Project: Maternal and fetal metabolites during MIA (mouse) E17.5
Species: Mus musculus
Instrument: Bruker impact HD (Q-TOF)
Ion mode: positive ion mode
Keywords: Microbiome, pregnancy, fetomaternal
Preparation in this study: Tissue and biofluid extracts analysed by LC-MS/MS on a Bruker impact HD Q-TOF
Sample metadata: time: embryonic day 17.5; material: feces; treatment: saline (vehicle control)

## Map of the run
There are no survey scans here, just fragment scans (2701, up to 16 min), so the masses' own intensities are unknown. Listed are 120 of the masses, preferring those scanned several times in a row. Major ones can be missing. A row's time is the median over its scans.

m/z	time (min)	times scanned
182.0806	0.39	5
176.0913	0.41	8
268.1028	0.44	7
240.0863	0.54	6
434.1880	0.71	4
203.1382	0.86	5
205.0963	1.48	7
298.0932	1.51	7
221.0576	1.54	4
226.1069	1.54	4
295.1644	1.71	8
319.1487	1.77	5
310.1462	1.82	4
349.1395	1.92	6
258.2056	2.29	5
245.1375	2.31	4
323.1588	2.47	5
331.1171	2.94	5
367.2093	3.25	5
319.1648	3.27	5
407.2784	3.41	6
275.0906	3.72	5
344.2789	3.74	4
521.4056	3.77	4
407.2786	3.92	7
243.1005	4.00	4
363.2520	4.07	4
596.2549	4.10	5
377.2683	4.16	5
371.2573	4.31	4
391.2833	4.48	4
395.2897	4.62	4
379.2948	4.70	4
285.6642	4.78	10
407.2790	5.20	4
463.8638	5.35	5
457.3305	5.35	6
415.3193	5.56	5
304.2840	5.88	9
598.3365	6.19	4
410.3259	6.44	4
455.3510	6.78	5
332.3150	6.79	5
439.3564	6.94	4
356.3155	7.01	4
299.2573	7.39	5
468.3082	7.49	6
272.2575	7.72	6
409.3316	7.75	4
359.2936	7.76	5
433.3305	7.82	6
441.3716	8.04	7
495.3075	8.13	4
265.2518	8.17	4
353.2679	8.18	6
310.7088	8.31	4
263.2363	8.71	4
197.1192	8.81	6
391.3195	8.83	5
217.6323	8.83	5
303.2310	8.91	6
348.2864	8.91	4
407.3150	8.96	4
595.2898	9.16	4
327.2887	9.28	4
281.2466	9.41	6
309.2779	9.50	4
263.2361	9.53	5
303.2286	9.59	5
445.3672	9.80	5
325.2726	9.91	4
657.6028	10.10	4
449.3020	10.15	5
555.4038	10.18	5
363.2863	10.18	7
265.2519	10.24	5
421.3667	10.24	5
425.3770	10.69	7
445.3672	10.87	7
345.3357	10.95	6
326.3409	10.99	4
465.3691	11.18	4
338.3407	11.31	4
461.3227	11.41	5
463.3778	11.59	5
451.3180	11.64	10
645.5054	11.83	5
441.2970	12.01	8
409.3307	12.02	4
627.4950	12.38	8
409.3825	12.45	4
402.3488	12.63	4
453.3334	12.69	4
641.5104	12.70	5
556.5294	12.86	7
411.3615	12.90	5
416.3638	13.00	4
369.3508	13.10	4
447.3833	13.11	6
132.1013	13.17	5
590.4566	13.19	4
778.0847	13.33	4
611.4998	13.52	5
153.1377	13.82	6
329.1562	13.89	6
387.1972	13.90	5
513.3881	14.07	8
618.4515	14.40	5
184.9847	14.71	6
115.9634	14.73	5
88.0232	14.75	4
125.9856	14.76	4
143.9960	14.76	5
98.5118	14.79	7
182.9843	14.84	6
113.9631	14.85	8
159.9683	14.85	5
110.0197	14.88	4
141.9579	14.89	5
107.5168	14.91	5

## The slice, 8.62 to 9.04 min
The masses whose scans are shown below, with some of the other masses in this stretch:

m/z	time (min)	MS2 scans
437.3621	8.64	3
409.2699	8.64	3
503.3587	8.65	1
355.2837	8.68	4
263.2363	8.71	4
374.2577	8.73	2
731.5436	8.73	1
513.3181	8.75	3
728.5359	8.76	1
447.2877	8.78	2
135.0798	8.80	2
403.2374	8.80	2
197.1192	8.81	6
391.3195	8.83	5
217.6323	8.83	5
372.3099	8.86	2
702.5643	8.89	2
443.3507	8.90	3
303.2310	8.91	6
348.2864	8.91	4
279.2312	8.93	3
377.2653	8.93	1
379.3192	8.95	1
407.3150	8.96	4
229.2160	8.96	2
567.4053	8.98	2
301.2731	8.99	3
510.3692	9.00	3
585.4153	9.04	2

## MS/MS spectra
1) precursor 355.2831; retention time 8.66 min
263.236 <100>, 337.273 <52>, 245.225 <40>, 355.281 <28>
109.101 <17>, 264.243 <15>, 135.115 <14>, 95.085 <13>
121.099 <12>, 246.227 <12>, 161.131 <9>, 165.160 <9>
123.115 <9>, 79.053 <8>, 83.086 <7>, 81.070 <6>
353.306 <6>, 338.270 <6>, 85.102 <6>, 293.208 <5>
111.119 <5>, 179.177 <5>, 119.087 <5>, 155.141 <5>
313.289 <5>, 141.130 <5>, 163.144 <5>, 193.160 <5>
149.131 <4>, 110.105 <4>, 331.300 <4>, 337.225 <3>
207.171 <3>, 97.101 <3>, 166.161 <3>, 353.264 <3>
Tentative: MG 18:2 (C21H38O4, [M+H]+). Class: monoacylglycerol.
Fragment ions:
79.053 C6H7+
81.070 C6H9+
83.086 C6H11+
85.102 C6H13+
95.085 C7H11+
97.101 C7H13+
109.101 C8H13+
149.131 C11H17+
155.141 C10H19O+
161.131 C12H17+
245.225 C18H29+
263.236 C18H31O+ loss of C3H8O3
337.273 C21H37O3+ loss of H2O
355.281 precursor

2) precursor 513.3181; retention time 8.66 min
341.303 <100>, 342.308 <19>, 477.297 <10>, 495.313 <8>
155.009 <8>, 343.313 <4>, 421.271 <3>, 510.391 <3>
[M+H]+ of LPG 18:0, C24H49O9P. (p = 0.97).
Fragment ions:
155.009 C3H8O5P+
341.303 C21H41O3+
477.297 C24H46O7P+ loss of 2 H2O

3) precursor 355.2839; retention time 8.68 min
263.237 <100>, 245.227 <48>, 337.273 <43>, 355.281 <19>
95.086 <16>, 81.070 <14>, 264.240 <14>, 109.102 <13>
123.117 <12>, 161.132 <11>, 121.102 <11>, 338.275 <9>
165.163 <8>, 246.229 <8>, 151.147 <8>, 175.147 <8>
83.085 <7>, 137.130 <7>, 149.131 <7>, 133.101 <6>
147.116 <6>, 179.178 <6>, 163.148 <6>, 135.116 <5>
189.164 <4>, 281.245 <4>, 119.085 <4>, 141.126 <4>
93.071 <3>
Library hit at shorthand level: MG 18:2 | C21H38O4 | [M+H]+. (monoacylglycerol).
Fragment ions:
81.070 C6H9+
83.085 C6H11+
93.071 C7H9+
95.086 C7H11+
109.102 C8H13+
119.085 C9H11+
123.117 C9H15+
133.101 C10H13+
135.116 C10H15+
141.126 C9H17O+
147.116 C11H15+
149.131 C11H17+
151.147 C11H19+
161.132 C12H17+
163.148 C12H19+
165.163 C12H21+
175.147 C13H19+
179.178 C13H23+
245.227 C18H29+
263.237 C18H31O+ loss of C3H8O3
281.245 C18H33O2+ loss of C3H6O2
337.273 C21H37O3+ loss of H2O
355.281 precursor

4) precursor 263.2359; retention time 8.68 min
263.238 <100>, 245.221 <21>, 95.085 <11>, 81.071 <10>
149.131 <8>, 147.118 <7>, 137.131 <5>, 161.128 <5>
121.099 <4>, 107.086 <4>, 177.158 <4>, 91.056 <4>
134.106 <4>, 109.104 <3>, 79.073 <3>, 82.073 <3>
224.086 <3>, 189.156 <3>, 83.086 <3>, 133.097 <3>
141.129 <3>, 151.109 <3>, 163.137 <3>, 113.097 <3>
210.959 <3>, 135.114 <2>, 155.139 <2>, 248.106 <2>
The ion is C18H31O+. Possibly formed in the source.

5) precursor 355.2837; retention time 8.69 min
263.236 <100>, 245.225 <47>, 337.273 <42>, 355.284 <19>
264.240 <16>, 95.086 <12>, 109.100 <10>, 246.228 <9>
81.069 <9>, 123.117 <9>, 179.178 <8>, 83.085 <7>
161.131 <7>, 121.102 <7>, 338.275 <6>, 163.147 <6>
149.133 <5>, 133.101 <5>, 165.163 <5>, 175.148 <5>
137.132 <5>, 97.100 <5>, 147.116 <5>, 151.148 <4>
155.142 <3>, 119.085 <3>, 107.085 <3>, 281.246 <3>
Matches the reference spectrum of MG 18:2: C21H38O4, ion [M+H]+. Class: monoacylglycerol.
Fragment ions:
81.069 C6H9+
83.085 C6H11+
95.086 C7H11+
97.100 C7H13+
107.085 C8H11+
109.100 C8H13+
119.085 C9H11+
121.102 C9H13+
123.117 C9H15+
133.101 C10H13+
137.132 C10H17+
147.116 C11H15+
149.133 C11H17+
151.148 C11H19+
155.142 C10H19O+
161.131 C12H17+
163.147 C12H19+
165.163 C12H21+
175.148 C13H19+
179.178 C13H23+
245.225 C18H29+
263.236 C18H31O+ loss of C3H8O3
281.246 C18H33O2+ loss of C3H6O2
337.273 C21H37O3+ loss of H2O
355.284 precursor

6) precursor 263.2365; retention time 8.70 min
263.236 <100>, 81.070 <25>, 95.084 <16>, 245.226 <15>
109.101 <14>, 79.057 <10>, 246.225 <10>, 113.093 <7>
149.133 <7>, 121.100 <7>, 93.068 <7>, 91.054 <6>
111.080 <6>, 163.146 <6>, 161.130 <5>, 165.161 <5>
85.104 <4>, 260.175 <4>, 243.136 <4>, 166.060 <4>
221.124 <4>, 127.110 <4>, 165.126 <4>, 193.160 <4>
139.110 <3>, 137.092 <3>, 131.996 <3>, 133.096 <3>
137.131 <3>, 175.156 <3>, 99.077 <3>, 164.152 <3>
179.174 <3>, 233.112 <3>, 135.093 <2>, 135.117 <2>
The ion is C18H31O+. Possibly formed in the source. (p = 1.00).
Fragment ions:
81.070 C6H9+
91.054 C7H7+
93.068 C7H9+
95.084 C7H11+
109.101 C8H13+
111.080 C7H11O+
121.100 C9H13+
127.110 C8H15O+
135.117 C10H15+
137.131 C10H17+
149.133 C11H17+
165.126 C11H17O+ loss of C7H14
245.226 C18H29+ loss of H2O
263.236 precursor

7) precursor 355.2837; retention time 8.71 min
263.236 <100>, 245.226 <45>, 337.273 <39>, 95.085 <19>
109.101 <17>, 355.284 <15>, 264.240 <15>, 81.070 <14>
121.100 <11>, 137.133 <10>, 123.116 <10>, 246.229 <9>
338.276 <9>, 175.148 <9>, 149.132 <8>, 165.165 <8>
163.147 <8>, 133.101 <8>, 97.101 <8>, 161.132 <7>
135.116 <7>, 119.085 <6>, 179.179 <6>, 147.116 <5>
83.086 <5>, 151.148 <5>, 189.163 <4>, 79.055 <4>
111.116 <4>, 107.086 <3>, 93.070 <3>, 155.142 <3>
Lipid MG 18:2 (C21H38O4, [M+H]+), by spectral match. (monoacylglycerol).
Fragment ions:
81.070 C6H9+
83.086 C6H11+
93.070 C7H9+
95.085 C7H11+
97.101 C7H13+
107.086 C8H11+
109.101 C8H13+
111.116 C8H15+
119.085 C9H11+
121.100 C9H13+
123.116 C9H15+
133.101 C10H13+
135.116 C10H15+
137.133 C10H17+
147.116 C11H15+
149.132 C11H17+
151.148 C11H19+
155.142 C10H19O+
161.132 C12H17+
163.147 C12H19+
175.148 C13H19+
179.179 C13H23+
189.163 C14H21+
245.226 C18H29+
263.236 C18H31O+ loss of C3H8O3
337.273 C21H37O3+ loss of H2O
355.284 precursor

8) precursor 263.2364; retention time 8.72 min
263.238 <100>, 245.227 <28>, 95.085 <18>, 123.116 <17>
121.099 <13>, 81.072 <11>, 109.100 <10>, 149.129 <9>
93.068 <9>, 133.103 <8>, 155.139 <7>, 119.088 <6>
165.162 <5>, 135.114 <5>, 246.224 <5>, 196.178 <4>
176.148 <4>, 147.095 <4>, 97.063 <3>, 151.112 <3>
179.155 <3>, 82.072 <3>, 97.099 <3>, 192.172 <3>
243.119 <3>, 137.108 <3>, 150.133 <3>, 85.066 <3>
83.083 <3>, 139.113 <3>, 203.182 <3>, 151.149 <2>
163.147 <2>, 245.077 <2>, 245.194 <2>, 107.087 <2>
The ion is C18H31O+. This scan alone may not settle the call.

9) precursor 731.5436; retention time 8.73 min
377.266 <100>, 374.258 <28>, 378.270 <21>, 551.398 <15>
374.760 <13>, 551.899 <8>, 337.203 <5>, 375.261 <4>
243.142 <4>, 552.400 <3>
Appears at about the same time as scan 3, and together they fit one molecule, C21H38O4, as [M+H]+ there and [2M+Na]+ here. So this ion is probably C42H76NaO8+.

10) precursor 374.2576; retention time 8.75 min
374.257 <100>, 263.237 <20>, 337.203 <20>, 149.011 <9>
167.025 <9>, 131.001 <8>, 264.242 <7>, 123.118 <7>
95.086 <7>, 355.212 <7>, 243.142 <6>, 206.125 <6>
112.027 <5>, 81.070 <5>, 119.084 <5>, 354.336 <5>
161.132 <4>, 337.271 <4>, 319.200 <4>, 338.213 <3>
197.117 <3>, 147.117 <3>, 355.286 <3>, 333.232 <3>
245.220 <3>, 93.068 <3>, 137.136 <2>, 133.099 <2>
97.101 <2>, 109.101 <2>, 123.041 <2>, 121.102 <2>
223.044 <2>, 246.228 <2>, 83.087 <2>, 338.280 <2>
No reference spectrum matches. No formula scored well. Mass differences fit HCl to 338.280. Low-mass fragments fit 161.132 C12H17+, 147.117 C11H15+, 119.084 C9H11+, 109.101 C8H13+, 97.101 C7H13+, 81.070 C6H9+.

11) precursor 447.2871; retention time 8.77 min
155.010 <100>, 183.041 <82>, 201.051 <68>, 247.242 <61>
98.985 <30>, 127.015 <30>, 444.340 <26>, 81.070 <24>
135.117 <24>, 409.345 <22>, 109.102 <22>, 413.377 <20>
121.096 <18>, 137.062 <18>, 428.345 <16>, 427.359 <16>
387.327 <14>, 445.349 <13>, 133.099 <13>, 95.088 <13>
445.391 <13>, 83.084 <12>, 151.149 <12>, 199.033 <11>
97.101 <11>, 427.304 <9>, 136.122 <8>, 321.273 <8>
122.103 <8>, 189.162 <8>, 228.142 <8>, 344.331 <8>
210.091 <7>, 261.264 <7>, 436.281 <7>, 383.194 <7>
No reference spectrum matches. No formula scored well. Low-mass fragments fit 151.149 C11H19+, 121.096 C4H13N2O2+, 97.101 C7H13+, 81.070 C6H9+.

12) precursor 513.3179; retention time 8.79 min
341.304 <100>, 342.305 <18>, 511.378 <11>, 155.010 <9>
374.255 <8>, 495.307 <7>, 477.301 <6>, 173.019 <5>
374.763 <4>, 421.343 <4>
[M+H]+ of LPG 18:0, C24H49O9P. (p = 0.94).
Fragment ions:
155.010 C3H8O5P+
173.019 C3H10O6P+
341.304 C21H41O3+
495.307 C24H48O8P+ loss of H2O

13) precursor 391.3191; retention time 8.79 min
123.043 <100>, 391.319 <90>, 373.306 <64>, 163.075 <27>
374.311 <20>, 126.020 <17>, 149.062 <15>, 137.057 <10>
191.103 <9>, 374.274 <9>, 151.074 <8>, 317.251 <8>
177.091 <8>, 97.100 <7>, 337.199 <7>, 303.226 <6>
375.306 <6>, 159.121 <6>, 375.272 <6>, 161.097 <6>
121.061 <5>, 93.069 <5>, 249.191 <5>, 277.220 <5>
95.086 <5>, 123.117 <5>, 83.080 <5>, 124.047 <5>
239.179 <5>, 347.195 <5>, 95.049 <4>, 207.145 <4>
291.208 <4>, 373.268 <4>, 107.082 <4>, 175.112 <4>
Ion C25H43O3+, likely [M+H]+ of C25H42O3; structure open. (p = 0.76).
Fragment ions:
93.069 C7H9+
95.049 C6H7O+
95.086 C7H11+
123.043 C7H7O2+
123.117 C9H15+
151.074 C9H11O2+
163.075 C10H11O2+
177.091 C11H13O2+
373.306 C25H41O2+ loss of H2O
391.319 precursor

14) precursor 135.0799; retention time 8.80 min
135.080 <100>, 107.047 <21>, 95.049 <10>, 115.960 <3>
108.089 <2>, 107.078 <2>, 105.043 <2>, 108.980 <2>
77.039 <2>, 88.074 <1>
Tentative composition C9H11O+. The call may need more than this one scan.

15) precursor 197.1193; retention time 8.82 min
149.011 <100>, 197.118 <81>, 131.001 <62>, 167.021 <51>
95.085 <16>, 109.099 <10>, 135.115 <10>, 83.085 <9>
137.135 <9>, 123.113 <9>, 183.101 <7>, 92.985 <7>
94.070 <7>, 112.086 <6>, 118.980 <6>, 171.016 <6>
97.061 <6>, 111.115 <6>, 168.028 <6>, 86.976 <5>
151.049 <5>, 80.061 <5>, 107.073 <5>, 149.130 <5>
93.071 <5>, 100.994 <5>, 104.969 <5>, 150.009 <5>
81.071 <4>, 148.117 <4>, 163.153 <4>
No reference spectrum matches. No formula scored well.

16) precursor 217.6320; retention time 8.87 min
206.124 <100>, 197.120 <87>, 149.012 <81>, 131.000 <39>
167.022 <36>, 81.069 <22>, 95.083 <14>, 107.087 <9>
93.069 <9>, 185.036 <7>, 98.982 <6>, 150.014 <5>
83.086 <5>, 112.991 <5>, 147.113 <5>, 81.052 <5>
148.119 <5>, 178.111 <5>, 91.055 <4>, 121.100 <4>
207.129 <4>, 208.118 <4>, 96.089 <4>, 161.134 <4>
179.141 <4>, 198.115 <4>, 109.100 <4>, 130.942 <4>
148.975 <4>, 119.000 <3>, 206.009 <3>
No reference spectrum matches. No formula scored well.

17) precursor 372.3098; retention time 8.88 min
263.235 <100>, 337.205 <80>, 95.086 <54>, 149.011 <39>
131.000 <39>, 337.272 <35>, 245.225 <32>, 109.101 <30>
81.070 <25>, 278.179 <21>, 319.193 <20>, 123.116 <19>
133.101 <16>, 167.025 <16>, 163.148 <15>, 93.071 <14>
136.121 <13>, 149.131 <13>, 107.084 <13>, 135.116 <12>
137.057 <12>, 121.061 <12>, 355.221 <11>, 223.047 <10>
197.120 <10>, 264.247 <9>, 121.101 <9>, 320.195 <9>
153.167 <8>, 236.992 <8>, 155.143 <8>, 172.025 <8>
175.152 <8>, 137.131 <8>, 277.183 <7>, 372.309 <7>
Ion C21H42NO4+, likely [M+NH4]+ of C21H38O4; structure open.

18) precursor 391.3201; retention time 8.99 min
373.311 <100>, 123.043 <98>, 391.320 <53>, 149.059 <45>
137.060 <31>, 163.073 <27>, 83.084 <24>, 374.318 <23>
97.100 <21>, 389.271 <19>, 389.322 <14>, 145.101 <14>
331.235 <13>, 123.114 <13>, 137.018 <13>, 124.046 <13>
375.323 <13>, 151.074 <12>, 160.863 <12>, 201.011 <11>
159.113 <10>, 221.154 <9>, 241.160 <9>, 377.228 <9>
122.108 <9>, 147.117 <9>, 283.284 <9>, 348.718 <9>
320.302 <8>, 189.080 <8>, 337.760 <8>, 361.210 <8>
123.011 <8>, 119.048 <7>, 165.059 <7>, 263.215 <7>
The ion is C25H43O3+. (p = 0.98).
Fragment ions:
97.100 C7H13+
119.048 C8H7O+
123.043 C7H7O2+
137.060 C8H9O2+
145.101 C11H13+
147.117 C11H15+
149.059 C9H9O2+
151.074 C9H11O2+
163.073 C10H11O2+
373.311 C25H41O2+ loss of H2O
374.318 C25H42O2+•
391.320 precursor
Structure candidates for C25H42O3 [M+H]+, most likely first:
2-[(Z,2S)-2-hydroxynonadec-14-enyl]benzene-1,4-diol, CCCCC=CCCCCCCCCCCCC(O)Cc1cc(O)ccc1O: 0.14
2-(19-hydroxynonadec-1-enyl)benzene-1,3-diol, OCCCCCCCCCCCCCCCCCC=Cc1c(O)cccc1O: 0.05
other: 0.81

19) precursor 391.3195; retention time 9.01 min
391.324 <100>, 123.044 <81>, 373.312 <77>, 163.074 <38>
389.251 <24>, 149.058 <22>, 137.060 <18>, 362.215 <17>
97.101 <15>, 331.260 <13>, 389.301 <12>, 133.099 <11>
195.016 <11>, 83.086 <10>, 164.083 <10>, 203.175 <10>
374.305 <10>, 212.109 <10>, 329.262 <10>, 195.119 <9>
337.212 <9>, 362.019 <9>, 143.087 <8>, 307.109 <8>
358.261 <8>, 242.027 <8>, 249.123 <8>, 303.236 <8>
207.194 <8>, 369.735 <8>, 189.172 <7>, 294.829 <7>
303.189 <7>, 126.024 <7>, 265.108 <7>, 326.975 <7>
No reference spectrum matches. No formula scored well. Low-mass fragments fit 123.044 C7H7O2+, 97.101 C7H13+.

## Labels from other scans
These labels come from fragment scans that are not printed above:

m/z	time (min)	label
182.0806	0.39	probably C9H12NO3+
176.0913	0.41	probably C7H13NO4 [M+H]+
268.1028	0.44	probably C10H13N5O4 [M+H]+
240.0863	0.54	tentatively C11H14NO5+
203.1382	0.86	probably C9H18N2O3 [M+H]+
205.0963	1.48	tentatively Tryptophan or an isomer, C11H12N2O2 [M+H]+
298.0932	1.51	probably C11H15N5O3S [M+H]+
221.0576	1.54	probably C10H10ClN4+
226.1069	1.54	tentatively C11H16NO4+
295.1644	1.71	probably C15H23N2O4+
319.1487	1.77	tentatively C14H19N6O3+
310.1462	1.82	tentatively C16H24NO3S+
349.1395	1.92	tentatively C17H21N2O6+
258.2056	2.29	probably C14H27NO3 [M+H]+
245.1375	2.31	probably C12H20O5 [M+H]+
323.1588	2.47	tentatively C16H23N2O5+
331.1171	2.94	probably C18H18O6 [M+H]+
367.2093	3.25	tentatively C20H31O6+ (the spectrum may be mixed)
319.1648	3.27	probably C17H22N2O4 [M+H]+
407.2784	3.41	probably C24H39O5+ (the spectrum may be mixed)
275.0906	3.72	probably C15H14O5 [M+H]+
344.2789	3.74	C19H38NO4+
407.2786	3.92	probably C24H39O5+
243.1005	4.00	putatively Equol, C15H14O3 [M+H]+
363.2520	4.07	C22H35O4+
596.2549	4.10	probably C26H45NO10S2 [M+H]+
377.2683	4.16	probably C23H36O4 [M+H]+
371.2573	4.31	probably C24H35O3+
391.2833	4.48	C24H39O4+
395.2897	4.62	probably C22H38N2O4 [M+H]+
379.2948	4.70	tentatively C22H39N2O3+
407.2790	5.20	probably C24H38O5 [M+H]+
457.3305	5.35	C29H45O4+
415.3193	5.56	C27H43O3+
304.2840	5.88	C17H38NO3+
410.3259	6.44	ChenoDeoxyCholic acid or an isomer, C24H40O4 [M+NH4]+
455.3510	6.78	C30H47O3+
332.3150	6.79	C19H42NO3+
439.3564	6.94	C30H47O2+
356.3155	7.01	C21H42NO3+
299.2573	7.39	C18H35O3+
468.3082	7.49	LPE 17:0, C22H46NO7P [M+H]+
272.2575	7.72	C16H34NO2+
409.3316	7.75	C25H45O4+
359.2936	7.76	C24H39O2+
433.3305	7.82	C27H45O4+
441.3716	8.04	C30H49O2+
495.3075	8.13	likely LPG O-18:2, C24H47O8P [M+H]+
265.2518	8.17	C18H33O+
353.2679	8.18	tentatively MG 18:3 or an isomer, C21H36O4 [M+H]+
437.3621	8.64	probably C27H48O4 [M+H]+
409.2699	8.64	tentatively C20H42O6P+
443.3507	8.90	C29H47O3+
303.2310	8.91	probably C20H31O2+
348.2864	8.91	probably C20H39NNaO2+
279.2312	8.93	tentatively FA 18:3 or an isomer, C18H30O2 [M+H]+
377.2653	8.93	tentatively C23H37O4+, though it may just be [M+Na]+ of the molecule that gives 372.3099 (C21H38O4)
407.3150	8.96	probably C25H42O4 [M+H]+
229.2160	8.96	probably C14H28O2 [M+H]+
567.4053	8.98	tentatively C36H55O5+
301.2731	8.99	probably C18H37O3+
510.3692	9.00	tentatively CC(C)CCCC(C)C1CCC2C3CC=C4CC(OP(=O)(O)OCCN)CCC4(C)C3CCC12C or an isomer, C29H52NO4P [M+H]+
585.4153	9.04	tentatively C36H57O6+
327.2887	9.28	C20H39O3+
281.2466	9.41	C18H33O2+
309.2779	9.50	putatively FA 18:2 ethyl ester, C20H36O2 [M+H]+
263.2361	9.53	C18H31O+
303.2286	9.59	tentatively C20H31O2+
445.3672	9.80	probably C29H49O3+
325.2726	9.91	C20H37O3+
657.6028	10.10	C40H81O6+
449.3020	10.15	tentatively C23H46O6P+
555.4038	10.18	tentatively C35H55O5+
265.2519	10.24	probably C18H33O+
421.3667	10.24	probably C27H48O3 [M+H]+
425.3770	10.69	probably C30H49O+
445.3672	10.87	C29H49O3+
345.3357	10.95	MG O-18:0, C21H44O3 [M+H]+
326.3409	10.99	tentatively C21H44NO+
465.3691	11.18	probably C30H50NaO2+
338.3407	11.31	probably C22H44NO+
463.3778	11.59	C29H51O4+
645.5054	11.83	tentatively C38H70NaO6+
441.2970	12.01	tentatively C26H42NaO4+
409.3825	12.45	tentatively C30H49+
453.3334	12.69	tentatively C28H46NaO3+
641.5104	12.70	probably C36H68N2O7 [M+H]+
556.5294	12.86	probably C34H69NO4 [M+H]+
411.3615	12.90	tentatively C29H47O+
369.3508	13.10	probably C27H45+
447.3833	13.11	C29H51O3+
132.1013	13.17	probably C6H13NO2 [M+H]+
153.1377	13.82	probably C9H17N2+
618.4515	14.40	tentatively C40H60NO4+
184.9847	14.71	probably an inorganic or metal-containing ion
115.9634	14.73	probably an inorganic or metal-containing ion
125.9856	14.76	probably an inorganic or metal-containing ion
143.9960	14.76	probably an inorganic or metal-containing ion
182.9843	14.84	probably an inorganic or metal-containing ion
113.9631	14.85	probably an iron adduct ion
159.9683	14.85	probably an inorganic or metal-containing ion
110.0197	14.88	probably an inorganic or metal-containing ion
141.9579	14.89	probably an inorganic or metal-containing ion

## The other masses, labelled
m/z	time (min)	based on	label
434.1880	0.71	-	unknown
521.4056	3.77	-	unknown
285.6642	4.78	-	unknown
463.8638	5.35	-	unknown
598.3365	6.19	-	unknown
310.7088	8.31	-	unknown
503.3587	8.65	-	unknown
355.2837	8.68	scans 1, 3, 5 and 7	putatively MG 18:2, C21H38O4 [M+H]+
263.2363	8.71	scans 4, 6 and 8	probably C18H31O+
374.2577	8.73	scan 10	unknown
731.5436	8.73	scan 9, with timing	probably [2M+Na]+ of the molecule that gives 355.2837 (putatively MG 18:2)
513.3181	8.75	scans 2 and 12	LPG 18:0, C24H49O9P [M+H]+
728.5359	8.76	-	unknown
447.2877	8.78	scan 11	unknown
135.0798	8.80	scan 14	tentatively C9H11O+
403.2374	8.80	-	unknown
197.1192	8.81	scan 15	unknown
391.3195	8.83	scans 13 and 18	probably C25H42O3 [M+H]+
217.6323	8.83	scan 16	unknown
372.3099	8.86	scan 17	probably C21H38O4 [M+NH4]+
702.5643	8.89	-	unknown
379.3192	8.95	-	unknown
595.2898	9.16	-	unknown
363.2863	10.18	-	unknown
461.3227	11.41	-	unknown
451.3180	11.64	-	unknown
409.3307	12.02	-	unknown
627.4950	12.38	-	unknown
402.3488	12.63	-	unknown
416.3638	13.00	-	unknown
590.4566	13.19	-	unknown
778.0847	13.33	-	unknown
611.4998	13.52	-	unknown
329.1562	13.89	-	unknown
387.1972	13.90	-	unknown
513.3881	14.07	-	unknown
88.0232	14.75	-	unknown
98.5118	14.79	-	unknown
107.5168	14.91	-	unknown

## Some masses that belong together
- At 8.68 min, 2 masses probably come from one molecule, putatively MG 18:2 (C21H38O4): 355.2837 [M+H]+ and 731.5436 [2M+Na]+.